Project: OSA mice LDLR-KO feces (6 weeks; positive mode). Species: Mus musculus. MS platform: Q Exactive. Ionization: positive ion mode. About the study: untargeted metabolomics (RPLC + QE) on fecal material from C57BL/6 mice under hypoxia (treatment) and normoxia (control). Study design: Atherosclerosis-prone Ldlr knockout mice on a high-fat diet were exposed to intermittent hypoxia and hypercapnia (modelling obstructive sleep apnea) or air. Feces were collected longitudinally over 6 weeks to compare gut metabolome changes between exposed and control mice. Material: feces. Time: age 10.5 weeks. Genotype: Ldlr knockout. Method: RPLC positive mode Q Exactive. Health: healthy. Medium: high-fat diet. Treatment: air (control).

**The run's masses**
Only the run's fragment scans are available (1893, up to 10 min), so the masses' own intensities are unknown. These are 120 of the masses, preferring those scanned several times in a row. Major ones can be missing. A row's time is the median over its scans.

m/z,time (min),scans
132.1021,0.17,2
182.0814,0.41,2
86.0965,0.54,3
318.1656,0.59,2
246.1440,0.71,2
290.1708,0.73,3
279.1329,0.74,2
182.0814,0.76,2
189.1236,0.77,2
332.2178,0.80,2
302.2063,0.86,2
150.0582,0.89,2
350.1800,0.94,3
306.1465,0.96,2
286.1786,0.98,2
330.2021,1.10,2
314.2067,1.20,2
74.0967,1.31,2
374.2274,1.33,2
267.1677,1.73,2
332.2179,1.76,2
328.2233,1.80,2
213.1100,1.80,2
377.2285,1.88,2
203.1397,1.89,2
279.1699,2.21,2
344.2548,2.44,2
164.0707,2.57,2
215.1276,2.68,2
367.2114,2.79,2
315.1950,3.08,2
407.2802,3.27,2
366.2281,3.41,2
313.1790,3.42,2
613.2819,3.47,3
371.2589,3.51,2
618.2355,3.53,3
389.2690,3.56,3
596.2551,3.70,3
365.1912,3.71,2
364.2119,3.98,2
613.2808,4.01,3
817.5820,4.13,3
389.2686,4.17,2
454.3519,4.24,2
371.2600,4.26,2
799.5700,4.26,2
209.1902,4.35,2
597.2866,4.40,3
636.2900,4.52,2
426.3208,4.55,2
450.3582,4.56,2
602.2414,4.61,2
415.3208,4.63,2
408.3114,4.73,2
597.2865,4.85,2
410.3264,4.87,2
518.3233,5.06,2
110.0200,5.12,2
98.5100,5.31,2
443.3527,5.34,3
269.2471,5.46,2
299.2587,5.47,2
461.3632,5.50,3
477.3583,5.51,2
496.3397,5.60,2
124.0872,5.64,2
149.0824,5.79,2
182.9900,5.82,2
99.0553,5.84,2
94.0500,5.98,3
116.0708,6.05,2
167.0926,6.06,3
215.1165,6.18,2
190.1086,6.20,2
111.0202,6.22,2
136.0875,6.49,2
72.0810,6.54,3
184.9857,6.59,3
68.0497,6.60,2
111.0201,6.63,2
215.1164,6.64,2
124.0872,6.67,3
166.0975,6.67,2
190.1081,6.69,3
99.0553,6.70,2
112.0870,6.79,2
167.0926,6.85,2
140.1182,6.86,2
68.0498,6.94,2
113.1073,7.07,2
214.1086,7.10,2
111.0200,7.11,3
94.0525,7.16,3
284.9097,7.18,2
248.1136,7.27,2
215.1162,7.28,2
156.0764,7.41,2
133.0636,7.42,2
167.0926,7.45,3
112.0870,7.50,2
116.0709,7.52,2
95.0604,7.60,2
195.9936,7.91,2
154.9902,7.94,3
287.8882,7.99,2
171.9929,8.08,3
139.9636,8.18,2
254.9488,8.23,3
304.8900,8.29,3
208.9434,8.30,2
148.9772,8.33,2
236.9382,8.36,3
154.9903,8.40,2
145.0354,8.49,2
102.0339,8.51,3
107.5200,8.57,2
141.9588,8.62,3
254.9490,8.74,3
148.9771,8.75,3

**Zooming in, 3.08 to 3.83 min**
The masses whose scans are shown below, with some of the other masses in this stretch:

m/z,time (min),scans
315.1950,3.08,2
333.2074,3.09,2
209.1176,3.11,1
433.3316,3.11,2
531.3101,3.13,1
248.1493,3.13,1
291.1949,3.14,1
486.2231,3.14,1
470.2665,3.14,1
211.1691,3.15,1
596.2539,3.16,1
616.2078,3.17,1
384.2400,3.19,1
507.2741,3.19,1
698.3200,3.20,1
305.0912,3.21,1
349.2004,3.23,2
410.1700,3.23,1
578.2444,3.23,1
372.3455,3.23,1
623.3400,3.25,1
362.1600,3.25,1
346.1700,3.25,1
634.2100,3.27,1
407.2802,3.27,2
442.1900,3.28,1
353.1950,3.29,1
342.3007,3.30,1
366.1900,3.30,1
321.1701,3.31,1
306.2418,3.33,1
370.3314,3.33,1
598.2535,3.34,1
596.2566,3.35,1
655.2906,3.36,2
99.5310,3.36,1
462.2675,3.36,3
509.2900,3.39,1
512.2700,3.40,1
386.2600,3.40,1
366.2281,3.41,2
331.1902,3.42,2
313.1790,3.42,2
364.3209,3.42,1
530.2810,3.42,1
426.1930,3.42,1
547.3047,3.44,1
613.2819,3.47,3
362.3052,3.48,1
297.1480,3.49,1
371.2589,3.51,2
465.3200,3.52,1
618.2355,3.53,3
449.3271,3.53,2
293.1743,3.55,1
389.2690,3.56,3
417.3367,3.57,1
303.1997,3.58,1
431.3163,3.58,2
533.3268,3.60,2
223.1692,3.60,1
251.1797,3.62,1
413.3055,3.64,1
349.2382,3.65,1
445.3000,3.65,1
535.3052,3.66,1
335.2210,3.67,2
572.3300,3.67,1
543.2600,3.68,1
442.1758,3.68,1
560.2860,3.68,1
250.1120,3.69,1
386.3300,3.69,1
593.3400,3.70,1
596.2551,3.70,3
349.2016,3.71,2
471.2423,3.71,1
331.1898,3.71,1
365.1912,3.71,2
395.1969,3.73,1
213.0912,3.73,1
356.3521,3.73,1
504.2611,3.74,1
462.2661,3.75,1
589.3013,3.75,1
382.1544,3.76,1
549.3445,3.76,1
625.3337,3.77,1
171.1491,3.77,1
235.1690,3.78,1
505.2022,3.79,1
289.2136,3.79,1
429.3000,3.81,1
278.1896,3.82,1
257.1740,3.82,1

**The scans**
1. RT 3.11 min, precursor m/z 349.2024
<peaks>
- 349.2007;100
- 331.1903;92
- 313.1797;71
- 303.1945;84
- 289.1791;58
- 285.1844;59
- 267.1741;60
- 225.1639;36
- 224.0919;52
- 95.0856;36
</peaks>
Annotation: Likely formula C20H28O5 ([M+H]+, ion C20H29O5+).
Fragment ions: 95.0856 C7H11+ | 225.1639 C17H21+ loss of C3H8O5 | 267.1741 C19H23O+ | 285.1844 C19H25O2+ loss of CH2O2 + H2O | 289.1791 C18H25O3+ loss of C2H4O2 | 303.1945 C19H27O3+ loss of CH2O2 | 313.1797 C20H25O3+ loss of 2 H2O | 331.1903 C20H27O4+ loss of H2O | 349.2007 C20H29O5+ (precursor)

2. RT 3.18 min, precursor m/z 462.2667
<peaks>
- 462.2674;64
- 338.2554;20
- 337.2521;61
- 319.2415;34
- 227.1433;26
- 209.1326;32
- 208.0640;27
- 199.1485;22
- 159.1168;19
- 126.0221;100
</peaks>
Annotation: Best ion formula, uncertain: C26H40NO4S+.
Fragment ions: 126.0221 C2H8NO3S+ | 159.1168 C12H15+ | 199.1485 C15H19+ | 208.0640 C7H14NO4S+ | 209.1326 C16H17+ | 227.1433 C16H19O+ | 319.2415 C24H31+ | 337.2521 C24H33O+ loss of C2H7NO3S | 462.2674 C26H40NO4S+ (precursor)

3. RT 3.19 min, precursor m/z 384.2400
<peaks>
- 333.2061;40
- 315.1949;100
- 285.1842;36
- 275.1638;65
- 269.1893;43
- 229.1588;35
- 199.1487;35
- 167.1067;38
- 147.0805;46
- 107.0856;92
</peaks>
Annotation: Composition C20H34NO6+; not identified further.
Fragment ions: 107.0856 C8H11+ | 147.0805 C10H11O+ | 167.1067 C10H15O2+ | 199.1487 C15H19+ | 269.1893 C19H25O+ | 275.1638 C17H23O3+ | 285.1842 C19H25O2+

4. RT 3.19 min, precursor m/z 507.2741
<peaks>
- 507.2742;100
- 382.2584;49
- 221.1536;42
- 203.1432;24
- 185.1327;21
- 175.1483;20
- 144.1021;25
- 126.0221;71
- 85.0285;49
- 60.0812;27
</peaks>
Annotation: Likely formula C23H42N2O8S ([M+H]+, ion C23H43N2O8S+).
Fragment ions: 60.0812 C3H10N+ | 85.0285 C4H5O2+ | 126.0221 C2H8NO3S+ | 144.1021 C7H14NO2+ | 175.1483 C13H19+ | 185.1327 C14H17+ | 203.1432 C14H19O+ | 221.1536 C14H21O2+ | 382.2584 C21H36NO5+ loss of C2H7NO3S | 507.2742 C23H43N2O8S+ (precursor)
Chance of each structure for C23H42N2O8S [M+H]+: C[N+](C)(C)CC(CC(=O)[O-])OC(=O)CCCCCCCC=CCCCC(=O)NCCS(=O)(=O)O (in silico) 0.11 | none of these 0.89

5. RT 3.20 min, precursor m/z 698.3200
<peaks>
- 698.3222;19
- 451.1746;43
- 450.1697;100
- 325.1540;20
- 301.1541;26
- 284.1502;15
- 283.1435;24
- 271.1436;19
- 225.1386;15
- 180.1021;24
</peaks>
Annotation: Likely formula C35H47N5O8S ([M+H]+, ion C35H48N5O8S+). Class: Tetrapyrroles and derivatives.
Fragment ions: 180.1021 C10H14NO2+ | 698.3222 C35H48N5O8S+ (precursor)

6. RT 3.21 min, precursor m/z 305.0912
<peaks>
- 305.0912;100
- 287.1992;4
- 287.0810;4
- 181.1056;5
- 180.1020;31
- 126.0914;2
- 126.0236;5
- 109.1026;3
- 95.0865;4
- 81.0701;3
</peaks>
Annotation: Mass differences fit H2O to 287.0810. Small ions: 95.0865 C7H11+, 81.0701 C6H9+. Tentative formulas, best first: C10H17N4O5S+ 0.10. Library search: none.

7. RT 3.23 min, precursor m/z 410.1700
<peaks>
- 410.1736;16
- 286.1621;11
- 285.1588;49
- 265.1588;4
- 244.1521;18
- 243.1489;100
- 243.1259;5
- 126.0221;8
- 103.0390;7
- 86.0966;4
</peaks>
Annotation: Best ion formula, uncertain: C19H28N3O5S+.
Fragment ions: 103.0390 C4H7O3+ | 126.0221 C2H8NO3S+ | 243.1489 C15H19N2O+ loss of C4H9NO4S | 285.1588 C17H21N2O2+ loss of C2H7NO3S | 410.1736 C19H28N3O5S+ (precursor)

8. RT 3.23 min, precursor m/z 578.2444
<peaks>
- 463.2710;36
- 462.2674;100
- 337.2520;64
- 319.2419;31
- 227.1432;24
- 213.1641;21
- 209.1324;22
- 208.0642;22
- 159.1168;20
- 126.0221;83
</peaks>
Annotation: [M+H-H2O]+ of C26H45NO10S2; a weak lead is 3-Sulfocholyltaurine, CC(CCC(=O)NCCS(=O)(=O)O)C1CCC2C3C(O)CC4CC(OS(=O)(=O)O)CCC4(C)C3CC(O)C12C or something close to it.
Fragment ions: 126.0221 C2H8NO3S+ | 159.1168 C12H15+ | 208.0642 C7H14NO4S+ | 209.1324 C16H17+ | 213.1641 C16H21+ | 227.1432 C16H19O+ | 319.2419 C24H31+ | 337.2520 C24H33O+ | 462.2674 C22H40NO9+ loss of C4H4S2
Chance of each structure: 3-Sulfocholyltaurine, CC(CCC(=O)NCCS(=O)(=O)O)C1CCC2C3C(O)CC4CC(OS(=O)(=O)O)CCC4(C)C3CC(O)C12C as [M+H-H2O]+ 0.20 | CC(CCC(=O)NCCS(=O)(=O)O)C1CCC2C3C(OS(=O)(=O)O)CC4CC(O)CCC4(C)C3CC(O)C12C as [M+H-H2O]+ 0.07 | CC(CCC(=O)NCCS(=O)(=O)O)C1CCC2C3C(O)C=C4CC(OS(=O)(=O)O)CCC4(C)C3CCC12C as [M+H]+ 0.06 | none of these 0.67

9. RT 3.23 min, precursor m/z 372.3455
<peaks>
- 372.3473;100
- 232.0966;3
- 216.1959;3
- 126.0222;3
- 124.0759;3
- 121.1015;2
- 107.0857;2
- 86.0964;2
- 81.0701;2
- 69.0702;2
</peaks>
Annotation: Best ion formula, uncertain: C22H46NO3+.
Fragment ions: 69.0702 C5H9+ | 81.0701 C6H9+ | 86.0964 C5H12N+ | 107.0857 C8H11+ | 121.1015 C9H13+ | 124.0759 C7H10NO+ | 216.1959 C12H26NO2+ loss of C10H20O | 372.3473 C22H46NO3+ (precursor)

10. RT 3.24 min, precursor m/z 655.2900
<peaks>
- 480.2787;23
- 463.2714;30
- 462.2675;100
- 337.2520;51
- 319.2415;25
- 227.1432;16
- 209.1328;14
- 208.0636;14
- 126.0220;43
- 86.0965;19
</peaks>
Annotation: Likely formula C28H47NO11S2 ([M+NH4]+, ion C28H51N2O11S2+).
Fragment ions: 86.0965 C5H12N+ | 126.0220 C2H8NO3S+ | 208.0636 C7H14NO4S+ | 227.1432 C16H19O+

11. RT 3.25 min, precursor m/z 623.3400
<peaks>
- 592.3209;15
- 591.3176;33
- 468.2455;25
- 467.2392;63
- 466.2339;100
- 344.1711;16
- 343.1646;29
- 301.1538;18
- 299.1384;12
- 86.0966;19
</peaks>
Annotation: Best ion formula, uncertain: C34H47N4O7+.
Fragment ions: 86.0966 C5H12N+ | 299.1384 C17H19N2O3+ | 301.1538 C17H21N2O3+ | 343.1646 C19H23N2O4+ | 344.1711 C16H26NO7+ | 466.2339 C26H32N3O5+ loss of C8H15NO2 | 467.2392 C26H33N3O5+• | 591.3176 C33H43N4O6+ loss of CH4O

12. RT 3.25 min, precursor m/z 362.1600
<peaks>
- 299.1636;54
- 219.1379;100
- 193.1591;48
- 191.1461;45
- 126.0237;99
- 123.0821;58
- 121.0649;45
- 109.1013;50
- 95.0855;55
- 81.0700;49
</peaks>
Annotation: Small ions: 109.1013 C8H13+, 95.0855 C7H11+, 81.0700 C6H9+. Formula: undetermined. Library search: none.

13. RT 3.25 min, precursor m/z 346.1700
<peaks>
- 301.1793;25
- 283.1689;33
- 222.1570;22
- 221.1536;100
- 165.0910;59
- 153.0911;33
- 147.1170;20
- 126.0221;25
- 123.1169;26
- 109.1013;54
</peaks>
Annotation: Small ions: 147.1170 C11H15+, 123.1169 C9H15+, 109.1013 C8H13+. Formula: undetermined. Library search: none.

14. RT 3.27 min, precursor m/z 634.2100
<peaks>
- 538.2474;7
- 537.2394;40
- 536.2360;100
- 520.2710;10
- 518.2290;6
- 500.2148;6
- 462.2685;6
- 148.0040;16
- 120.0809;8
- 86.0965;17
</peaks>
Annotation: [M+K]+ of C26H45NO10S2; a weak lead is 3-Sulfocholyltaurine, CC(CCC(=O)NCCS(=O)(=O)O)C1CCC2C3C(O)CC4CC(OS(=O)(=O)O)CCC4(C)C3CC(O)C12C or something close to it. Class: Steroids and steroid derivatives. Another ion of the same compound would help confirm this.
Fragment ions: 86.0965 C5H12N+ | 120.0809 C8H10N+ | 500.2148 C24H38NO6S2+ | 536.2360 C24H42NO8S2+ loss of C2H3KO2

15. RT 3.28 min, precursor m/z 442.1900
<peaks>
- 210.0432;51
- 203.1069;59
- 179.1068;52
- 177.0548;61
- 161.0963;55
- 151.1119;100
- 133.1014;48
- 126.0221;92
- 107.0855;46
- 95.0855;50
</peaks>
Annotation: Small ions: 133.1014 C10H13+, 107.0855 C8H11+, 95.0855 C7H11+. Tentative formulas, best first: C21H32NO7S+ 0.26. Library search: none.

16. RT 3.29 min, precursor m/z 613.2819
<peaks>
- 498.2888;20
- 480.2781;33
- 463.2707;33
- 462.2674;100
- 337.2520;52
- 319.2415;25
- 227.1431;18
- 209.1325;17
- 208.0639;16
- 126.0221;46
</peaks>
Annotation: [M+NH4]+ of C26H45NO10S2; a weak lead is 3-Sulfocholyltaurine, CC(CCC(=O)NCCS(=O)(=O)O)C1CCC2C3C(O)CC4CC(OS(=O)(=O)O)CCC4(C)C3CC(O)C12C or something close to it. Class: Steroids and steroid derivatives.
Fragment ions: 126.0221 C2H8NO3S+ | 208.0639 C7H14NO4S+ | 227.1431 C16H19O+ | 462.2674 C22H40NO9+ loss of C4H9NOS2 | 498.2888 C23H48NO6S2+ loss of C3HNO4
Chance of each structure for C26H45NO10S2 [M+NH4]+: 3-Sulfocholyltaurine, CC(CCC(=O)NCCS(=O)(=O)O)C1CCC2C3C(O)CC4CC(OS(=O)(=O)O)CCC4(C)C3CC(O)C12C 0.28 | CC(CCC(=O)NCCS(=O)(=O)O)C1CCC2C3C(OS(=O)(=O)O)CC4CC(O)CCC4(C)C3CC(O)C12C 0.14 | CC(CCC(=O)NCCS(=O)(=O)O)C1CCC2C3C(O)CC4CC(O)CCC4(C)C3CC(OS(=O)(=O)O)C12C (in silico) 0.03 | none of these 0.55

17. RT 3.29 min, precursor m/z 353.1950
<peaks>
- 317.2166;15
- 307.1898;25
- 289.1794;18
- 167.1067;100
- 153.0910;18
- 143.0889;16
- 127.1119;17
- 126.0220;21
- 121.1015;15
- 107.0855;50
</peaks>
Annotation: Likely formula C19H28O6 ([M+H]+, ion C19H29O6+).
Fragment ions: 107.0855 C8H11+ | 121.1015 C9H13+ | 127.1119 C8H15O+ | 153.0910 C9H13O2+ | 167.1067 C10H15O2+ loss of C9H14O4 | 289.1794 C18H25O3+ loss of CH2O2 + H2O | 307.1898 C18H27O4+ loss of CH2O2

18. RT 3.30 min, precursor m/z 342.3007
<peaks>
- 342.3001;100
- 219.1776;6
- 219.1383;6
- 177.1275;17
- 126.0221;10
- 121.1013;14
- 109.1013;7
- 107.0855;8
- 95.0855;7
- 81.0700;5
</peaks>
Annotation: Best ion formula, uncertain: C20H40NO3+.
Fragment ions: 81.0700 C6H9+ | 95.0855 C7H11+ | 107.0855 C8H11+ | 109.1013 C8H13+ | 121.1013 C9H13+ | 177.1275 C12H17O+ | 342.3001 C20H40NO3+ (precursor)

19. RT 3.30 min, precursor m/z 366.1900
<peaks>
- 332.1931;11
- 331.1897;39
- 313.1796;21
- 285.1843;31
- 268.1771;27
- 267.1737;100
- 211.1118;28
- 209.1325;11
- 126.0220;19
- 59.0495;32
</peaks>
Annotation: Small ions: 59.0495 C3H7O+. Formula: undetermined. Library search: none.

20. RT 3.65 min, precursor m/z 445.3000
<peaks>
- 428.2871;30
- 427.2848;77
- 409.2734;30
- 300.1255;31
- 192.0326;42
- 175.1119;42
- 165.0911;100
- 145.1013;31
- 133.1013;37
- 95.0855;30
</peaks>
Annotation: Best ion formula, uncertain: C21H41N4O6+. The call may need more than this one scan.
Fragment ions: 95.0855 C7H11+ | 133.1013 C10H13+ | 145.1013 C11H13+ | 165.0911 C10H13O2+ | 175.1119 C12H15O+

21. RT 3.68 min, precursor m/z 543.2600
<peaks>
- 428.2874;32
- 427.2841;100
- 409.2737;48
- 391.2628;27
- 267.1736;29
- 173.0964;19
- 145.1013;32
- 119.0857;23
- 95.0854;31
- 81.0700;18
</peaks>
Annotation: Small ions: 145.1013 C11H13+, 119.0857 C9H11+, 95.0854 C7H11+, 81.0700 C6H9+. Formula: undetermined. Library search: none.

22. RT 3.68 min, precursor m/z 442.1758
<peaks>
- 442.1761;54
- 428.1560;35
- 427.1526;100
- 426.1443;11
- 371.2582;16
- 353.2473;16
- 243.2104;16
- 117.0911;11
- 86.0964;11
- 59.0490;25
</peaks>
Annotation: Small ions: 86.0964 C5H12N+, 59.0490 C3H7O+. Formula: undetermined. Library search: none.

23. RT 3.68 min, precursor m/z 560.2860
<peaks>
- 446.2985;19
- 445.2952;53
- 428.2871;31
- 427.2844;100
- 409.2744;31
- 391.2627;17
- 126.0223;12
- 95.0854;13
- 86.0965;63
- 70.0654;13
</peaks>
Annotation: Best ion formula, uncertain: C27H46NO9S+. Another ion of the same compound would help confirm this.

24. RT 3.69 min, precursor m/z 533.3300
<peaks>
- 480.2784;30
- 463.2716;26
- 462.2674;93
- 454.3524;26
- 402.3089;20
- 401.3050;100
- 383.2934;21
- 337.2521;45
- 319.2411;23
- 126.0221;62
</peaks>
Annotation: Composition C26H49N2O7S+; not identified further. Class: Steroids and steroid derivatives.
Fragment ions: 126.0221 C2H8NO3S+ | 383.2934 C21H39N2O4+ loss of C5H10O3S | 454.3524 C26H48NO5+ loss of HNO2S | 462.2674 C26H40NO4S+ | 480.2784 C26H42NO5S+ loss of 2 H2O + NH3

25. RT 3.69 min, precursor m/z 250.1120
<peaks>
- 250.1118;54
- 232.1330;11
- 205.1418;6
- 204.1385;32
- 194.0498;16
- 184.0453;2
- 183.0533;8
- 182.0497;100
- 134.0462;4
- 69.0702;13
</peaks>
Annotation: Tentatively N-(3-methylbut-2-enyl)-2-methylsulfanyl-7H-purin-6-amine, CSc1nc(NCC=C(C)C)c2[nH]cnc2n1 (C11H15N5S, [M+H]+). Class: Imidazopyrimidines.
Fragment ions: 69.0702 C5H9+ loss of C6H7N5S | 182.0497 C6H8N5S+ loss of C5H8 | 194.0498 C7H8N5S+ loss of C4H8 | 204.1385 C11H16N4+• | 250.1118 C11H16N5S+ (precursor)
Chance of each structure for C11H15N5S [M+H]+: N-(3-methylbut-2-enyl)-2-methylsulfanyl-7H-purin-6-amine, CSc1nc(NCC=C(C)C)c2[nH]cnc2n1 0.69 | none of these 0.31

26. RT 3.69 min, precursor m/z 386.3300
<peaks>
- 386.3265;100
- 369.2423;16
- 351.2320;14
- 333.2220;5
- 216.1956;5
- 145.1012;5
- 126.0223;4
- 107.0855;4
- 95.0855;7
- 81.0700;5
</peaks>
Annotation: Best ion formula, uncertain: C22H44NO4+.

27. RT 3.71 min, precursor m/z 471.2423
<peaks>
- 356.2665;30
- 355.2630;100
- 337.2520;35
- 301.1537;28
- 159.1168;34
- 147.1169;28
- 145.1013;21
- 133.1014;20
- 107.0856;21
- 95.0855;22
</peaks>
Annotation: Best ion formula, uncertain: C24H39O7S+. Class: Steroids and steroid derivatives.
Fragment ions: 95.0855 C7H11+ | 107.0856 C8H11+ | 133.1014 C10H13+ | 145.1013 C11H13+ | 147.1169 C11H15+ | 159.1168 C12H15+

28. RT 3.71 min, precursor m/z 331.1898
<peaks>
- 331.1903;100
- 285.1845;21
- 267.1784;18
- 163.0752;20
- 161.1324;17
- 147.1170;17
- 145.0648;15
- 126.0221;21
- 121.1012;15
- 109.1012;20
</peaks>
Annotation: Composition C20H27O4+; not identified further.
Fragment ions: 109.1012 C8H13+ | 121.1012 C9H13+ | 145.0648 C10H9O+ loss of C10H18O3 | 147.1170 C11H15+ loss of C9H12O4 | 161.1324 C12H17+ loss of C8H10O4 | 163.0752 C10H11O2+ loss of C10H16O2 | 285.1845 C19H25O2+ loss of CH2O2 | 331.1903 C20H27O4+ (precursor)

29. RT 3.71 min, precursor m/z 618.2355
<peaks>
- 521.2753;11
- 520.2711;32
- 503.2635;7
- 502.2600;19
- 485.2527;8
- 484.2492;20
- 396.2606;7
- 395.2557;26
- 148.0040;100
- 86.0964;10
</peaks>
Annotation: This mass peaks at the same time as that of scan 16, and together they fit one molecule, C26H45NO10S2, as [M+NH4]+ there and [M+Na]+ here. [M+Na]+ of C26H45NO10S2; a weak lead is 3-Sulfocholyltaurine, CC(CCC(=O)NCCS(=O)(=O)O)C1CCC2C3C(O)CC4CC(OS(=O)(=O)O)CCC4(C)C3CC(O)C12C or something close to it. Class: Steroids and steroid derivatives.
Fragment ions: 86.0964 C5H12N+ | 520.2711 C26H43NNaO6S+ loss of H2O4S
Chance of each structure for C26H45NO10S2 [M+Na]+: 3-Sulfocholyltaurine, CC(CCC(=O)NCCS(=O)(=O)O)C1CCC2C3C(O)CC4CC(OS(=O)(=O)O)CCC4(C)C3CC(O)C12C 0.14 | CC(CCC(=O)NCCS(=O)(=O)O)C1CCC2C3C(OS(=O)(=O)O)CC4CC(O)CCC4(C)C3CC(O)C12C 0.09 | CC(CCC(=O)NCCS(=O)(=O)O)C1CCC2C3C(OS(=O)(=O)O)C(O)C4CC(O)CCC4(C)C3CCC12C 0.07 | none of these 0.70

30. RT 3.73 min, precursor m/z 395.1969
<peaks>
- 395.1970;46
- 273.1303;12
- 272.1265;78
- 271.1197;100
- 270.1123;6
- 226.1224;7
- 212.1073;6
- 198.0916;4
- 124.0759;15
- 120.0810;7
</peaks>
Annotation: Best ion formula, uncertain: C23H27N2O4+.
Fragment ions: 120.0810 C8H10N+ | 124.0759 C7H10NO+ | 198.0916 C13H12NO+ loss of C10H15NO3 | 212.1073 C14H14NO+ loss of C9H13NO3 | 226.1224 C15H16NO+ loss of C8H11NO3 | 270.1123 C16H16NO3+ loss of C7H11NO | 271.1197 C16H17NO3+• | 272.1265 C16H18NO3+ loss of C7H9NO | 395.1970 C23H27N2O4+ (precursor)

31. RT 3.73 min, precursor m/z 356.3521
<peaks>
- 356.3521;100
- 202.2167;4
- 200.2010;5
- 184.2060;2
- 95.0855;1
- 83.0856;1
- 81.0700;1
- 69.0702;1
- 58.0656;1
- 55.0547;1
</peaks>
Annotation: Best ion formula, uncertain: C22H46NO2+.
Fragment ions: 55.0547 C4H7+ | 58.0656 C3H8N+ | 69.0702 C5H9+ | 81.0700 C6H9+ | 83.0856 C6H11+ | 95.0855 C7H11+ | 184.2060 C12H26N+ loss of C10H20O2 | 200.2010 C12H26NO+ loss of C10H20O | 202.2167 C12H28NO+ loss of C10H18O | 356.3521 C22H46NO2+ (precursor)

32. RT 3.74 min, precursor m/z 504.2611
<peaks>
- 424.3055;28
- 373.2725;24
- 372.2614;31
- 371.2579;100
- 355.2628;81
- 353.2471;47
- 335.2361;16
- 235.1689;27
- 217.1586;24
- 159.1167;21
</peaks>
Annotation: Composition C24H42NO8S+; not identified further. A better scan would help confirm this.

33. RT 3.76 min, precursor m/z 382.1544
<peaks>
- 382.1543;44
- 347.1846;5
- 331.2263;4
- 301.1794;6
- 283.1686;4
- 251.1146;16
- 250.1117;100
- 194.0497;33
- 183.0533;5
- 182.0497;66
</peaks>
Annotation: [M+H]+ of C16H23N5O4S, probably CSc1nc(NCC=C(C)C)c2ncn(C3OC(CO)C(O)C3O)c2n1. Class: Purine nucleosides.
Fragment ions: 250.1117 C11H16N5S+ (piece *n1cnc2c(NCC=C(C)C)nc(SC)nc21) | 382.1543 C16H24N5O4S+ (precursor)
Chance of each structure for C16H23N5O4S [M+H]+: CSc1nc(NCC=C(C)C)c2ncn(C3OC(CO)C(O)C3O)c2n1 0.73 | none of these 0.27

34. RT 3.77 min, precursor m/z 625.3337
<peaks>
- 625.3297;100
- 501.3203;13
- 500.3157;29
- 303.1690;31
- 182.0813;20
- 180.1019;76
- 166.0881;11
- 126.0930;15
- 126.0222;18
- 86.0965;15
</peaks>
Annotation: Small ions: 86.0965 C5H12N+. Formula: undetermined. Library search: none.

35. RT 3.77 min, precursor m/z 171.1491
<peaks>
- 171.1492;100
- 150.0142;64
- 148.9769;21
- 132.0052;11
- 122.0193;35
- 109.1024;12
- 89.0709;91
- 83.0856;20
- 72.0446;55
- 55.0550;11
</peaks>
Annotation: Tentatively 3-Cyclohexyl-1,1-dimethylurea, CN(C)C(=O)NC1CCCCC1 (C9H18N2O, [M+H]+).
Fragment ions: 55.0550 C4H7+ loss of C5H12N2O | 72.0446 C3H6NO+ loss of C6H13N | 83.0856 C6H11+ loss of C3H8N2O | 89.0709 C3H9N2O+ loss of C6H10 | 109.1024 C8H13+ loss of CH6N2O | 171.1492 C9H19N2O+ (precursor)
Chance of each structure for C9H18N2O [M+H]+: 3-Cyclohexyl-1,1-dimethylurea, CN(C)C(=O)NC1CCCCC1 0.62 | none of these 0.38

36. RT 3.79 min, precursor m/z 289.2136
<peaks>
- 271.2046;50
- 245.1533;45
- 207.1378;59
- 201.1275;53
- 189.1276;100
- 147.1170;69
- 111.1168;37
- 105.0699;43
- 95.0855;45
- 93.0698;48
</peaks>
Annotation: Mass differences fit H2O to 271.2046. Small ions: 111.1168 C8H15+, 95.0855 C7H11+, 93.0698 C7H9+. Formula: undetermined. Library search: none.

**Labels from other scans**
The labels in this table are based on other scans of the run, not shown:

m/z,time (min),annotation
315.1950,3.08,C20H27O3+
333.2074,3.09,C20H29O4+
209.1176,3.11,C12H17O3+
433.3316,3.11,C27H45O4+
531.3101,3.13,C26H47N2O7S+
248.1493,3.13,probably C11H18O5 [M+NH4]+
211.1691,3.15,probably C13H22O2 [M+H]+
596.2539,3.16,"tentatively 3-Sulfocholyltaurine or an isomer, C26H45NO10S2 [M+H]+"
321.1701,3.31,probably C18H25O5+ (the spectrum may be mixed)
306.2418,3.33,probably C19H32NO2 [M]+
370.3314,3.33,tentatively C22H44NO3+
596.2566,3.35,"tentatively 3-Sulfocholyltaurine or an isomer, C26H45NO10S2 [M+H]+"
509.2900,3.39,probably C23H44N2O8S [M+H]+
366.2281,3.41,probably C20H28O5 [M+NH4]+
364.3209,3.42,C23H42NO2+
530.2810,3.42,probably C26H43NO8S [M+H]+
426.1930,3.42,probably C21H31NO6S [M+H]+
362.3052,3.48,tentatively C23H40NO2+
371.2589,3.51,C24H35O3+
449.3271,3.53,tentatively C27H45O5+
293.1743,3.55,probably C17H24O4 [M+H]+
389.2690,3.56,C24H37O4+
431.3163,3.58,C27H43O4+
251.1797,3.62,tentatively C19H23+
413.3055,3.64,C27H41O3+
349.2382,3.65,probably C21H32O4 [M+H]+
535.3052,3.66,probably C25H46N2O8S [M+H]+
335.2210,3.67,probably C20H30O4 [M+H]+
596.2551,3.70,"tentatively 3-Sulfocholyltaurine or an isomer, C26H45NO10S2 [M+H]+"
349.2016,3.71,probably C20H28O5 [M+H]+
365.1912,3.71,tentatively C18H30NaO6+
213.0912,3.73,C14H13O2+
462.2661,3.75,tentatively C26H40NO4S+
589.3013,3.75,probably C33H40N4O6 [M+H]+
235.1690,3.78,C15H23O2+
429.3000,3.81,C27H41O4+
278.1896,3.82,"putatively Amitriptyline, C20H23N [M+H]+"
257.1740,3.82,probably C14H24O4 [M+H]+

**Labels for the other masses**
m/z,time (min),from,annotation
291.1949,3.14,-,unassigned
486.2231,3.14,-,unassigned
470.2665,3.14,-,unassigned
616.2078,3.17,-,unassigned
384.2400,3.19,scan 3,C20H34NO6+
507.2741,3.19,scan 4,probably C23H42N2O8S [M+H]+
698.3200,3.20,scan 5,probably C35H47N5O8S [M+H]+
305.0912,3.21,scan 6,unassigned
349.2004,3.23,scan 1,probably C20H28O5 [M+H]+
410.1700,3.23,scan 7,tentatively C19H28N3O5S+
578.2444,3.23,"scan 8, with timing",probably [M+H-H2O]+ of the molecule that gives 596.2539 (tentatively 3-Sulfocholyltaurine or an isomer)
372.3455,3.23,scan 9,tentatively C22H46NO3+
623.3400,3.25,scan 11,tentatively C34H47N4O7+
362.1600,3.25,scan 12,unassigned
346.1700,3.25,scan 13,unassigned
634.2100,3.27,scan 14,"tentatively 3-Sulfocholyltaurine or an isomer, C26H45NO10S2 [M+K]+"
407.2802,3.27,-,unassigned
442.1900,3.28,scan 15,unassigned
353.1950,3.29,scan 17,probably C19H28O6 [M+H]+
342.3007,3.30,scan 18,tentatively C20H40NO3+
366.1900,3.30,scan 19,unassigned
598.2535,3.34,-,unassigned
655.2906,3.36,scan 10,probably C28H47NO11S2 [M+NH4]+
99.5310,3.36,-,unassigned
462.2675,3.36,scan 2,tentatively C26H40NO4S+
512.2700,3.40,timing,probably [M+H-H2O]+ of the molecule that gives 530.2810 (C26H43NO8S)
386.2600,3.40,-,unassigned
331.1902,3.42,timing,probably [M+H-H2O]+ of the molecule that gives 366.2281 (C20H28O5)
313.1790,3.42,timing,probably [M+H-2H2O]+ of the molecule that gives 366.2281 (C20H28O5)
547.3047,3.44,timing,probably [M+NH4]+ of the molecule that gives 530.2810 (C26H43NO8S)
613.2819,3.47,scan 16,"tentatively 3-Sulfocholyltaurine or an isomer, C26H45NO10S2 [M+NH4]+"
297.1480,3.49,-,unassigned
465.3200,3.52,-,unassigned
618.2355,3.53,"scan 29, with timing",probably [M+Na]+ of the molecule that gives 613.2819 (tentatively 3-Sulfocholyltaurine or an isomer)
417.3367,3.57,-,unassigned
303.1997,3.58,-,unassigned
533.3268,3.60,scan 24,C26H49N2O7S+
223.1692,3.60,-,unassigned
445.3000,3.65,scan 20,tentatively C21H41N4O6+
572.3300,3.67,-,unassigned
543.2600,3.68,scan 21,unassigned
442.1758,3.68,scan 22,unassigned
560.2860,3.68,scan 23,tentatively C27H46NO9S+
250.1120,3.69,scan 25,"tentatively N-(3-methylbut-2-enyl)-2-methylsulfanyl-7H-purin-6-amine, C11H15N5S [M+H]+"
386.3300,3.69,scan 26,tentatively C22H44NO4+
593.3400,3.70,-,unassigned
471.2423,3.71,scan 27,tentatively C24H39O7S+
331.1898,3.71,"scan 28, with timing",probably [M+H-H2O]+ of the molecule that gives 349.2016 (C20H28O5)
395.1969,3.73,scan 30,tentatively C23H27N2O4+
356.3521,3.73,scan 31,tentatively C22H46NO2+
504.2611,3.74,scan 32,probably C24H42NO8S+
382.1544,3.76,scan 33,"likely CSc1nc(NCC=C(C)C)c2ncn(C3OC(CO)C(O)C3O)c2n1, C16H23N5O4S [M+H]+"
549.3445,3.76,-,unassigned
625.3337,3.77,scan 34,unassigned
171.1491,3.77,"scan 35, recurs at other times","tentatively 3-Cyclohexyl-1,1-dimethylurea, C9H18N2O [M+H]+ (perhaps background, or a peak's tail)"
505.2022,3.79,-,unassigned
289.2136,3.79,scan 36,unassigned

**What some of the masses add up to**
- At 3.16 min, 2 masses probably come from one molecule, tentatively 3-Sulfocholyltaurine or an isomer (C26H45NO10S2): 596.2539 [M+H]+ and 578.2444 [M+H-H2O]+.
- At 3.41 min, 3 masses probably come from one molecule, C20H28O5: 366.2281 [M+NH4]+, 331.1902 [M+H-H2O]+ and 313.1790 [M+H-2H2O]+.
- At 3.42 min, 3 masses probably come from one molecule, C26H43NO8S: 530.2810 [M+H]+, 547.3047 [M+NH4]+ and 512.2700 [M+H-H2O]+.
- At 3.47 min, 2 masses probably come from one molecule, tentatively 3-Sulfocholyltaurine or an isomer (C26H45NO10S2): 613.2819 [M+NH4]+ and 618.2355 [M+Na]+.
- At 3.71 min, 2 masses probably come from one molecule, C20H28O5: 349.2016 [M+H]+ and 331.1898 [M+H-H2O]+.